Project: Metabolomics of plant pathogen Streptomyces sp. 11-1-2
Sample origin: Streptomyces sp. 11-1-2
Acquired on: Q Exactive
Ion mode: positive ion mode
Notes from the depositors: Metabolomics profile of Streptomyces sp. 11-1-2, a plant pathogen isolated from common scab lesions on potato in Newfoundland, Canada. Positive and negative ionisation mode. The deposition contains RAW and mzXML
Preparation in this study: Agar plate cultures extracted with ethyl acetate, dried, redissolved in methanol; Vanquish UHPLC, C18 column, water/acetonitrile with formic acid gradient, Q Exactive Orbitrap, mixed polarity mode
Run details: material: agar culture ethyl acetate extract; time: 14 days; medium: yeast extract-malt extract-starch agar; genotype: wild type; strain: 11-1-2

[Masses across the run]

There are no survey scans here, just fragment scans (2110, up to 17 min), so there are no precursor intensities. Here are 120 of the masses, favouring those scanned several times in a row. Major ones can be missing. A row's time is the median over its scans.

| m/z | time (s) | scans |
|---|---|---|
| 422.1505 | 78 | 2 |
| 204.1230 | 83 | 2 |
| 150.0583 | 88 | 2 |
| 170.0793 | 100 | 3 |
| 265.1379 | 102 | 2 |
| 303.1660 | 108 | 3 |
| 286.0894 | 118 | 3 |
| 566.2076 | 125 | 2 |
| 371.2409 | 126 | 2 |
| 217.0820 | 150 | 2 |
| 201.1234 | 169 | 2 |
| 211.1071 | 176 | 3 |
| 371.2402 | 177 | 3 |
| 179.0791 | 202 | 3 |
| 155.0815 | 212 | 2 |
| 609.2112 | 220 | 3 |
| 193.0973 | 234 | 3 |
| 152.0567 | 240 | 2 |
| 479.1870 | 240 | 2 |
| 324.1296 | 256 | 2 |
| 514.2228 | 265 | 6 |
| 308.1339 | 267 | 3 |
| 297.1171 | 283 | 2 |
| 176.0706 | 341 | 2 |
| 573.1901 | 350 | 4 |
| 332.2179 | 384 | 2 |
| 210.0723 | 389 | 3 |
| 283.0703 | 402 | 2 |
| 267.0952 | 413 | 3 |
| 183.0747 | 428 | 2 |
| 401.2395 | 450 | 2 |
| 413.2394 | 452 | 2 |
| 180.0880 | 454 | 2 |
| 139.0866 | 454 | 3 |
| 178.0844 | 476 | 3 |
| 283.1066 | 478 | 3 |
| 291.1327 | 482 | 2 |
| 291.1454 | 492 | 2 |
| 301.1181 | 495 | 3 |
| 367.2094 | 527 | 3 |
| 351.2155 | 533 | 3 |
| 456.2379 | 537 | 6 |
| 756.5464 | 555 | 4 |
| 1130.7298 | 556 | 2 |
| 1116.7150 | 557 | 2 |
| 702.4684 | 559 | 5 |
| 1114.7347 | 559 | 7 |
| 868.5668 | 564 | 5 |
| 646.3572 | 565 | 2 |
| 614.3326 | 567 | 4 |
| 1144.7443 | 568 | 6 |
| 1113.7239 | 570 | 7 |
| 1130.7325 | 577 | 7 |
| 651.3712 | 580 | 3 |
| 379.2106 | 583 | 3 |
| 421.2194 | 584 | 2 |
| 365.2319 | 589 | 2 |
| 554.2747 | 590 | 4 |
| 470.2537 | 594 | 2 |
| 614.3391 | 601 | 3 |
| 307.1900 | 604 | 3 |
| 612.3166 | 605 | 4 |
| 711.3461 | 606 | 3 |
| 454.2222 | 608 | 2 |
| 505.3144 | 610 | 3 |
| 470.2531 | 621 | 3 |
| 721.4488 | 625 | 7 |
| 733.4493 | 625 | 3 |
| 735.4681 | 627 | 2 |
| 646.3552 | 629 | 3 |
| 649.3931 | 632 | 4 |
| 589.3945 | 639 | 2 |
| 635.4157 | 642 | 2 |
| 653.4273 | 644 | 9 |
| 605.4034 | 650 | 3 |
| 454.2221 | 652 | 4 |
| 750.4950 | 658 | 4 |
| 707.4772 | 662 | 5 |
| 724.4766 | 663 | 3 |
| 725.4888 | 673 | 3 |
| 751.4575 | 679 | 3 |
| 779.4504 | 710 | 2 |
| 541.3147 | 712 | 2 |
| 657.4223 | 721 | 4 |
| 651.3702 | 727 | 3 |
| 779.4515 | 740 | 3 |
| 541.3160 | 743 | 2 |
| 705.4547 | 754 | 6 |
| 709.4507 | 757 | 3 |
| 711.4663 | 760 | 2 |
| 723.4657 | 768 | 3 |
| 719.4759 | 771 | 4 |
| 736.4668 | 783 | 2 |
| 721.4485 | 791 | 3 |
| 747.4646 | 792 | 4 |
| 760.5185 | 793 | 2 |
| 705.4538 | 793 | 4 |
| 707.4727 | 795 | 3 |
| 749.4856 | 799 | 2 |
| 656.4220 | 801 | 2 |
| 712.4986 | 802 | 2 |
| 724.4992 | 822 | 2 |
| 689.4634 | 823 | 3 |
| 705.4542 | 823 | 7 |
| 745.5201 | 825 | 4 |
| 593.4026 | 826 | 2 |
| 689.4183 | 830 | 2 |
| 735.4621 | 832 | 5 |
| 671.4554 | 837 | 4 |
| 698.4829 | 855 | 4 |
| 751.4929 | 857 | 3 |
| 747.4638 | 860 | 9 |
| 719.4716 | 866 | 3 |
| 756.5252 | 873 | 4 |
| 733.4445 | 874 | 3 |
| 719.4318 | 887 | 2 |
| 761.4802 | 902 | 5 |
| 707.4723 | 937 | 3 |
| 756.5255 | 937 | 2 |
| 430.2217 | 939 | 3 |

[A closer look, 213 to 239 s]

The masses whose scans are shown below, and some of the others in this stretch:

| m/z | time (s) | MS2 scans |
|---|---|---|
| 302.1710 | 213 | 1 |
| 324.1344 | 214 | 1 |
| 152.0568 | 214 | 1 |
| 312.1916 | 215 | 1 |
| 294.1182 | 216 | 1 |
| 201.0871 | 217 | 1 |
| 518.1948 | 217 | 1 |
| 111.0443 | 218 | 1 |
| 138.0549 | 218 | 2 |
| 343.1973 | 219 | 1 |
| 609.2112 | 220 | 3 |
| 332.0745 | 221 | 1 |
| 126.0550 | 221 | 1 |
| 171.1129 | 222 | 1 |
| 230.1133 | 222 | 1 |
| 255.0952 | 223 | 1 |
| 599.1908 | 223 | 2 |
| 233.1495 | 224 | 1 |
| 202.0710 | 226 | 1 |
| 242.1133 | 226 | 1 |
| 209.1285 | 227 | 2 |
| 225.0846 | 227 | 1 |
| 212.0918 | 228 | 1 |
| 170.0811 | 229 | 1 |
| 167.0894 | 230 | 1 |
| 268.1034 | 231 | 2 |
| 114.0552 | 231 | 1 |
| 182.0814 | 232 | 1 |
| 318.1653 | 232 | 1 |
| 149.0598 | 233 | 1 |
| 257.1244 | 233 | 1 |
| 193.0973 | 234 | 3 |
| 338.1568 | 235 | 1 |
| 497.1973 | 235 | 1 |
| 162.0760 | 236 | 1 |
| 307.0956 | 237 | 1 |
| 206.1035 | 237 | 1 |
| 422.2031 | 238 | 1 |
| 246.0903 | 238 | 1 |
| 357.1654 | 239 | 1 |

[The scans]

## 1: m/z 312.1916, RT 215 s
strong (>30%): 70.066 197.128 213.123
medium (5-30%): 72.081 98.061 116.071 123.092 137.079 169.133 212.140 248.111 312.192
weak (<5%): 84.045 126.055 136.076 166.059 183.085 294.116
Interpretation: Val-pro-pro, C15H25N3O4, [M+H]+, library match (level 2). SMILES CC(C)C(N)C(=O)N1CCCC1C(=O)N1CCCC1C(=O)O. Compound class: Organic Polymers > Polypeptides.
Peak formulas, by exact mass:
312.192 precursor
213.123 C10H17N2O3+ (piece *N1CCCC1C(=O)N1CCCC1C(=O)O)
197.128 C10H17N2O2+ (piece *C(=O)C1CCCN1C(=O)C(N)C(C)C)
169.133 C9H17N2O+ (piece *C1CCCN1C(=O)C(N)C(C)C)
116.071 C5H10NO2+ (piece *N1CCCC1C(=O)O)
72.081 C4H10N+ valine immonium
70.066 C4H8N+ pyrrolinium (proline/pyrrolidine immonium)

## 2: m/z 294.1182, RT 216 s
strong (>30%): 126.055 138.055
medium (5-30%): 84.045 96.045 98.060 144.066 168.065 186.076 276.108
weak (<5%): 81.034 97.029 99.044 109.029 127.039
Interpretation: [M+H]+ of N-Acetylmuramic Acid (C11H19NO8); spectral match. CC(O)=NC1C(O)OC(CO)C(O)C1OC(C)C(=O)O.
Peak formulas, by exact mass:
276.108 C11H18NO7+
186.076 C8H12NO4+
168.065 C8H10NO3+
144.066 C6H10NO3+
138.055 C7H8NO2+
127.039 C6H7O3+
126.055 C6H8NO2+
109.029 C6H5O2+
99.044 C5H7O2+
98.060 C5H8NO+
97.029 C5H5O2+
96.045 C5H6NO+
84.045 C4H6NO+
81.034 C5H5O+

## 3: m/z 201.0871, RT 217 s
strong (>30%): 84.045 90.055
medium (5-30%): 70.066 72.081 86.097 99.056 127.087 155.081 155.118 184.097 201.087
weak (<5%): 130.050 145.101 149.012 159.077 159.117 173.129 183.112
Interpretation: Ion formula C8H13N2O4+; adduct and structure open. Estimated probability 1.00.
Peak formulas, by exact mass:
201.087 precursor
155.081 C7H11N2O2+
127.087 C6H11N2O+
99.056 C4H7N2O+
90.055 C3H8NO2+
86.097 C5H12N+
84.045 C4H6NO+
72.081 C4H10N+
70.066 C4H8N+

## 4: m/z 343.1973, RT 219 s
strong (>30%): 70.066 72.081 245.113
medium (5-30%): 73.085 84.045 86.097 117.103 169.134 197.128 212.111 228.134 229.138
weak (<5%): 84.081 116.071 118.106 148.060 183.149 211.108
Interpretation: Ion C15H27N4O5+, likely [M+H]+ of C15H26N4O5; structure open. Estimated probability 0.97.
Peak formulas, by exact mass:
245.113 C10H17N2O5+
228.134 C10H18N3O3+
211.108 C10H15N2O3+
169.134 C9H17N2O+
148.060 C5H10NO4+
117.103 C5H13N2O+
116.071 C5H10NO2+
86.097 C5H12N+
84.045 C4H6NO+
72.081 C4H10N+
70.066 C4H8N+

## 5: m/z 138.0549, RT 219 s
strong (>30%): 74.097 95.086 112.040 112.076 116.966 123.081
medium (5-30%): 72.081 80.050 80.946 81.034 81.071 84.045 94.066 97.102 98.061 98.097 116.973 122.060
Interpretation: Best ion formula, uncertain: C7H8NO2+. Some main peaks are unassigned, so the spectrum may be mixed.

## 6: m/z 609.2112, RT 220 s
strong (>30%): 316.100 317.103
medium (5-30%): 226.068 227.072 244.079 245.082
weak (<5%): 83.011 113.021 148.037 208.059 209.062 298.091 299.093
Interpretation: Elutes with scan 2, and the two masses fit one molecule, C11H19NO8, as [M+H]+ there and [2M+Na]+ here. The ion is then C22H38N2NaO16+.
Peak formulas, by exact mass:
317.103 C17H17O6+
316.100 C11H19NNaO8+
244.079 C8H15NNaO6+
226.068 C8H13NNaO5+

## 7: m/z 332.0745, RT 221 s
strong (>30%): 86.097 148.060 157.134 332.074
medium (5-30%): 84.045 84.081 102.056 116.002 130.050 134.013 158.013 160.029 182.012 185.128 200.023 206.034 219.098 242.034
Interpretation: Fragments with one fitting formula: 148.060 C5H10NO4+, 130.050 C5H8NO3+, 102.056 C4H8NO2+, 86.097 C5H12N+, 84.045 C4H6NO+.

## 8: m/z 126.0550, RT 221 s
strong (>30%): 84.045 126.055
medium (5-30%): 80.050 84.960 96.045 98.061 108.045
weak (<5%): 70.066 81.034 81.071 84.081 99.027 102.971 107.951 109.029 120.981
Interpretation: Ion formula C6H8NO2+; adduct and structure open. Estimated probability 0.95.
Peak formulas, by exact mass:
126.055 precursor
108.045 C6H6NO+
98.061 C5H8NO+
96.045 C5H6NO+
84.045 C4H6NO+
80.050 C5H6N+

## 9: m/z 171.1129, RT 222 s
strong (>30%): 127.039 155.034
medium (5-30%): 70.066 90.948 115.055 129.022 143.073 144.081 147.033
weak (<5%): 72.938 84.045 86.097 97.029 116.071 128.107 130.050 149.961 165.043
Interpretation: Best ion formula, uncertain: C8H15N2O2+. Another ion of the same compound would help confirm this. Some main peaks are unassigned, so the spectrum may be mixed.

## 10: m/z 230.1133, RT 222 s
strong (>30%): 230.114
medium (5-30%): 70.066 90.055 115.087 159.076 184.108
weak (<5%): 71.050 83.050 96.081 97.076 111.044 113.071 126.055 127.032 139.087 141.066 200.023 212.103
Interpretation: Ion formula C9H16N3O4+; adduct and structure open. Estimated probability 0.99. Likely class: Carboxylic acids and derivatives.
Peak formulas, by exact mass:
230.114 precursor
212.103 C9H14N3O3+
184.108 C8H14N3O2+
159.076 C6H11N2O3+
141.066 C6H9N2O2+
139.087 C7H11N2O+
126.055 C6H8NO2+
115.087 C5H11N2O+
113.071 C5H9N2O+
111.044 C6H7O2+
97.076 C5H9N2+
96.081 C6H10N+
90.055 C3H8NO2+
83.050 C5H7O+
71.050 C4H7O+
70.066 C4H8N+

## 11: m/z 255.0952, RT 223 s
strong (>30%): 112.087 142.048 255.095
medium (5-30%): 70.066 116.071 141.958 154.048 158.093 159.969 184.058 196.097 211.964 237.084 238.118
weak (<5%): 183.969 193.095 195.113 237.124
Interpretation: Fragments with one fitting formula: 116.071 C5H10NO2+, 112.087 C5H10N3+.

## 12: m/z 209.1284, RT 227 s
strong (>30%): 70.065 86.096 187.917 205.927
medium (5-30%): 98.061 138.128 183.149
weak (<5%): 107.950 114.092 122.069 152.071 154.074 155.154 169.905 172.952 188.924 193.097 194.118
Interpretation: Best ion formula, uncertain: C11H17N2O2+. Some main peaks are unassigned, so the spectrum may be mixed.

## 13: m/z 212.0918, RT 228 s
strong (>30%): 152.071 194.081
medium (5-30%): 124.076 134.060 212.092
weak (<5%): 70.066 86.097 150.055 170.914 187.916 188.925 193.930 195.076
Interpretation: Ion C10H14NO4+, likely [M+H]+ of C10H13NO4; structure open. Estimated probability 0.97.
Ranked candidates for C10H13NO4 [M+H]+:
0.08 CC(=O)OCc1c(CO)cnc(C)c1O
0.03 CC(=O)OCc1cnc(C)c(O)c1CO (in silico)
0.89 other
Peak formulas, by exact mass:
212.092 precursor
194.081 C10H12NO3+
152.071 C8H10NO2+
134.060 C8H8NO+
124.076 C7H10NO+

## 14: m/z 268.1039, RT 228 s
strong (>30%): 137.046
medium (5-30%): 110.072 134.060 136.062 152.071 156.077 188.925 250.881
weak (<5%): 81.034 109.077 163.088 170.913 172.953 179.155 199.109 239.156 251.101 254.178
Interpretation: Tentatively Adenosine, Nc1ncnc2c1ncn2C1OC(CO)C(O)C1O (C10H13N5O4, [M+H]+). Estimated probability 0.63. Likely class: Purine nucleosides. A better scan would help confirm this.
Ranked candidates for C10H13N5O4 [M+H]+:
0.63 Adenosine, Nc1ncnc2c1ncn2C1OC(CO)C(O)C1O
0.37 other
Peak formulas, by exact mass:
156.077 C6H10N3O2+
152.071 C8H10NO2+
137.046 C5H5N4O+
136.062 C5H6N5+
134.060 C8H8NO+
110.072 C5H8N3+

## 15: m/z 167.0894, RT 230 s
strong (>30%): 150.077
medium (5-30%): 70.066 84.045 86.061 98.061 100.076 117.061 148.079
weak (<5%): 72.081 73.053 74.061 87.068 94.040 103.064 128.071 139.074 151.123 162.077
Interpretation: Fragments with one fitting formula: 100.076 C5H10NO+, 98.061 C5H8NO+, 86.061 C4H8NO+, 84.045 C4H6NO+.

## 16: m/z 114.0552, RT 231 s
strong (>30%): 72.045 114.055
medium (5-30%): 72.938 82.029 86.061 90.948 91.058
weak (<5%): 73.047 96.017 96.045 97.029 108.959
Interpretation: Ion C5H8NO2+, likely [M+H]+ of C5H7NO2; structure open. Estimated probability 0.86.
Peak formulas, by exact mass:
114.055 precursor
96.045 C5H6NO+
86.061 C4H8NO+
82.029 C4H4NO+
72.045 C3H6NO+

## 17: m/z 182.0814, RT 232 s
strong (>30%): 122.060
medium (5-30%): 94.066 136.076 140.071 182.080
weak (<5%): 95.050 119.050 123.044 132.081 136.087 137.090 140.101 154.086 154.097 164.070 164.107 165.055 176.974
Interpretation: Ion C9H12NO3+, likely [M+H]+ of C9H11NO3; structure open. Estimated probability 0.85.
Peak formulas, by exact mass:
182.080 precursor
140.071 C7H10NO2+
136.076 C8H10NO+
122.060 C7H8NO+
94.066 C6H8N+

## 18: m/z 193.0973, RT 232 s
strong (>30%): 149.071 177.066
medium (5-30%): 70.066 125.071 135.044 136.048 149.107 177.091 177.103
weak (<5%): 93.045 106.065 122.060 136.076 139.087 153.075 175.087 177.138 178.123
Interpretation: Ion formula C10H13N2O2+; adduct and structure open. Estimated probability 0.95.
Peak formulas, by exact mass:
177.066 C9H9N2O2+
149.107 C9H13N2+
149.071 C8H9N2O+
136.076 C8H10NO+
135.044 C8H7O2+
125.071 C6H9N2O+
70.066 C4H8N+

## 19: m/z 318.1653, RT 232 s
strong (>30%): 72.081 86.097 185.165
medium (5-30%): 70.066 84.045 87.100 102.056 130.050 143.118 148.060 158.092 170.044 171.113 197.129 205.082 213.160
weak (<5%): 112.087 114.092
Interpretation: Tentatively Leu-Gly-Glu, CC(C)CC(N)C(=O)NCC(=O)NC(CCC(=O)O)C(=O)O or a related isomer (C13H23N3O6, [M+H]+). Estimated probability 0.50. Likely class: Polypeptides.
Peak formulas, by exact mass:
213.160 C11H21N2O2+
205.082 C7H13N2O5+
197.129 C10H17N2O2+
185.165 C10H21N2O+
171.113 C8H15N2O2+
170.044 C7H8NO4+
158.092 C6H12N3O2+
148.060 C5H10NO4+
143.118 C7H15N2O+
130.050 C5H8NO3+
114.092 C6H12NO+
112.087 C5H10N3+
102.056 C4H8NO2+
86.097 C5H12N+
84.045 C4H6NO+
72.081 C4H10N+
70.066 C4H8N+

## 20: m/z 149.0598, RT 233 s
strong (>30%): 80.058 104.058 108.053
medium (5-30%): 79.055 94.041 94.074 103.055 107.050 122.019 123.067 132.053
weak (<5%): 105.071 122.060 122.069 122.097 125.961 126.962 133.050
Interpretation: Ion C9H9O2+, likely [M+H]+ of C9H8O2; structure open. Some main peaks are unassigned, so the spectrum may be mixed.

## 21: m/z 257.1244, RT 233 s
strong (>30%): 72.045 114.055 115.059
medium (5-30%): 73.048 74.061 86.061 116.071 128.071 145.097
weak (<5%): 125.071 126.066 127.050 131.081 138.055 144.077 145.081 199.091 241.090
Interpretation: Best ion formula, uncertain: C10H17N4O4+. Estimated probability 0.51.
Peak formulas, by exact mass:
145.097 C6H13N2O2+
128.071 C6H10NO2+
116.071 C5H10NO2+
114.055 C5H8NO2+
86.061 C4H8NO+
74.061 C3H8NO+
72.045 C3H6NO+

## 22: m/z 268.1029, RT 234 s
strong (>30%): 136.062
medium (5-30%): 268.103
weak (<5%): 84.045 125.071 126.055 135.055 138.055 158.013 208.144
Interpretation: Mass differences fit C5H8O4 to 136.062. Fragments with one fitting formula: 136.062 C5H6N5+.

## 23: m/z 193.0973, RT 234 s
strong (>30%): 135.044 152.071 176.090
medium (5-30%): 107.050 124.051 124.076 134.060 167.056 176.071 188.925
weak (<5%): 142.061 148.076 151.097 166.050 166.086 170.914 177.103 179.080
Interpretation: Ion formula C10H13N2O2+; adduct and structure open. A better scan would help confirm this. Estimated probability 0.94.
Peak formulas, by exact mass:
176.071 C10H10NO2+
152.071 C8H10NO2+
148.076 C9H10NO+
135.044 C8H7O2+
134.060 C8H8NO+
124.076 C7H10NO+
107.050 C7H7O+

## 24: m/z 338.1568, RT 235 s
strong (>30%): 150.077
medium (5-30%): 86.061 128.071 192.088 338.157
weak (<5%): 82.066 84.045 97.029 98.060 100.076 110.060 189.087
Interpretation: Ion C13H20N7O4+, likely [M+H]+ of C13H19N7O4; structure open. Estimated probability 0.82. Likely class: Purine nucleosides.
Peak formulas, by exact mass:
338.157 precursor
192.088 C8H10N5O+
150.077 C6H8N5+
128.071 C6H10NO2+
86.061 C4H8NO+

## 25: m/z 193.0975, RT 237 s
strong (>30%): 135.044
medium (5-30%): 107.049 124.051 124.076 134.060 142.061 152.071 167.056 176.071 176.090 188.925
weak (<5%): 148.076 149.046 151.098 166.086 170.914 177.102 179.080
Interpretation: Best ion formula, uncertain: C10H13N2O2+. A better scan would help confirm this. Estimated probability 0.85.
Peak formulas, by exact mass:
176.071 C10H10NO2+
152.071 C8H10NO2+
135.044 C8H7O2+
134.060 C8H8NO+
124.076 C7H10NO+
107.049 C7H7O+

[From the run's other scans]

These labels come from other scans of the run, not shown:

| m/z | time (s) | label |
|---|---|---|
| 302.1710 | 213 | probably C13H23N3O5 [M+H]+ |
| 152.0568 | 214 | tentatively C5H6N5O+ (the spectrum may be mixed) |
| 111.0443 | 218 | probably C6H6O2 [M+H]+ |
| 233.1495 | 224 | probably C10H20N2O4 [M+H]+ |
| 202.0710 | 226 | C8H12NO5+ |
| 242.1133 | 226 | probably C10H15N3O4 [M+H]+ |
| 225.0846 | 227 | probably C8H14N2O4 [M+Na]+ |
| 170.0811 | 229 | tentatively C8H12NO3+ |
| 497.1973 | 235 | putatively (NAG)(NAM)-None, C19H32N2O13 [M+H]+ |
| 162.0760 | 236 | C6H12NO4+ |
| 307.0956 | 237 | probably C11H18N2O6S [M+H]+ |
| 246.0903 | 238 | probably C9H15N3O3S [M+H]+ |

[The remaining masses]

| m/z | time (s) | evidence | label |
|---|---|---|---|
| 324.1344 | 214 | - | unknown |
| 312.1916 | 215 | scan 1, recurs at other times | putatively Val-pro-pro, C15H25N3O4 [M+H]+ (perhaps background, or a peak's tail) |
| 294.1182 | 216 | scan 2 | putatively N-Acetylmuramic Acid, C11H19NO8 [M+H]+ |
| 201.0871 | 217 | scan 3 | C8H13N2O4+ |
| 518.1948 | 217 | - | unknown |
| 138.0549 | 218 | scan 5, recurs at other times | tentatively C7H8NO2+ (the spectrum may be mixed) (perhaps background, or a peak's tail) |
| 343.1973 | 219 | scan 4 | probably C15H26N4O5 [M+H]+ |
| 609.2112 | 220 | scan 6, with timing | probably [2M+Na]+ of the molecule that gives 294.1182 (putatively N-Acetylmuramic Acid) |
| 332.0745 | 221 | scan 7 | unknown |
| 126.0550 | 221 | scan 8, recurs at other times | C6H8NO2+ (perhaps background, or a peak's tail) |
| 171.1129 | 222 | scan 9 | tentatively C8H15N2O2+ (the spectrum may be mixed) |
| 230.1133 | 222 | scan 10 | C9H16N3O4+ |
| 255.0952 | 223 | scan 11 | unknown |
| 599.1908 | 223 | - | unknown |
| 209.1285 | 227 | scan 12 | tentatively C11H17N2O2+ (the spectrum may be mixed) |
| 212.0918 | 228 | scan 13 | probably C10H13NO4 [M+H]+ |
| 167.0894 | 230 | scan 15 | unknown |
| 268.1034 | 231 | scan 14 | tentatively Adenosine, C10H13N5O4 [M+H]+ |
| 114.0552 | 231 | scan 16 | probably C5H7NO2 [M+H]+ |
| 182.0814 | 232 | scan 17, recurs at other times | probably C9H11NO3 [M+H]+ (perhaps background, or a peak's tail) |
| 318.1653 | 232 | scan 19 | tentatively Leu-Gly-Glu or an isomer, C13H23N3O6 [M+H]+ |
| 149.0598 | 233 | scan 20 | probably C9H8O2 [M+H]+ (the spectrum may be mixed) |
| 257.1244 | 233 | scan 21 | tentatively C10H17N4O4+ |
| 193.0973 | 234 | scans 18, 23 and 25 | C10H13N2O2+ |
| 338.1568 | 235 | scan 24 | probably C13H19N7O4 [M+H]+ |
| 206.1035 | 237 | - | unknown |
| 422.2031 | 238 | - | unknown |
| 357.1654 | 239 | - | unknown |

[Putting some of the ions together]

- At 216 s, 2 masses probably come from one molecule, putatively N-Acetylmuramic Acid (C11H19NO8): 294.1182 [M+H]+ and 609.2112 [2M+Na]+.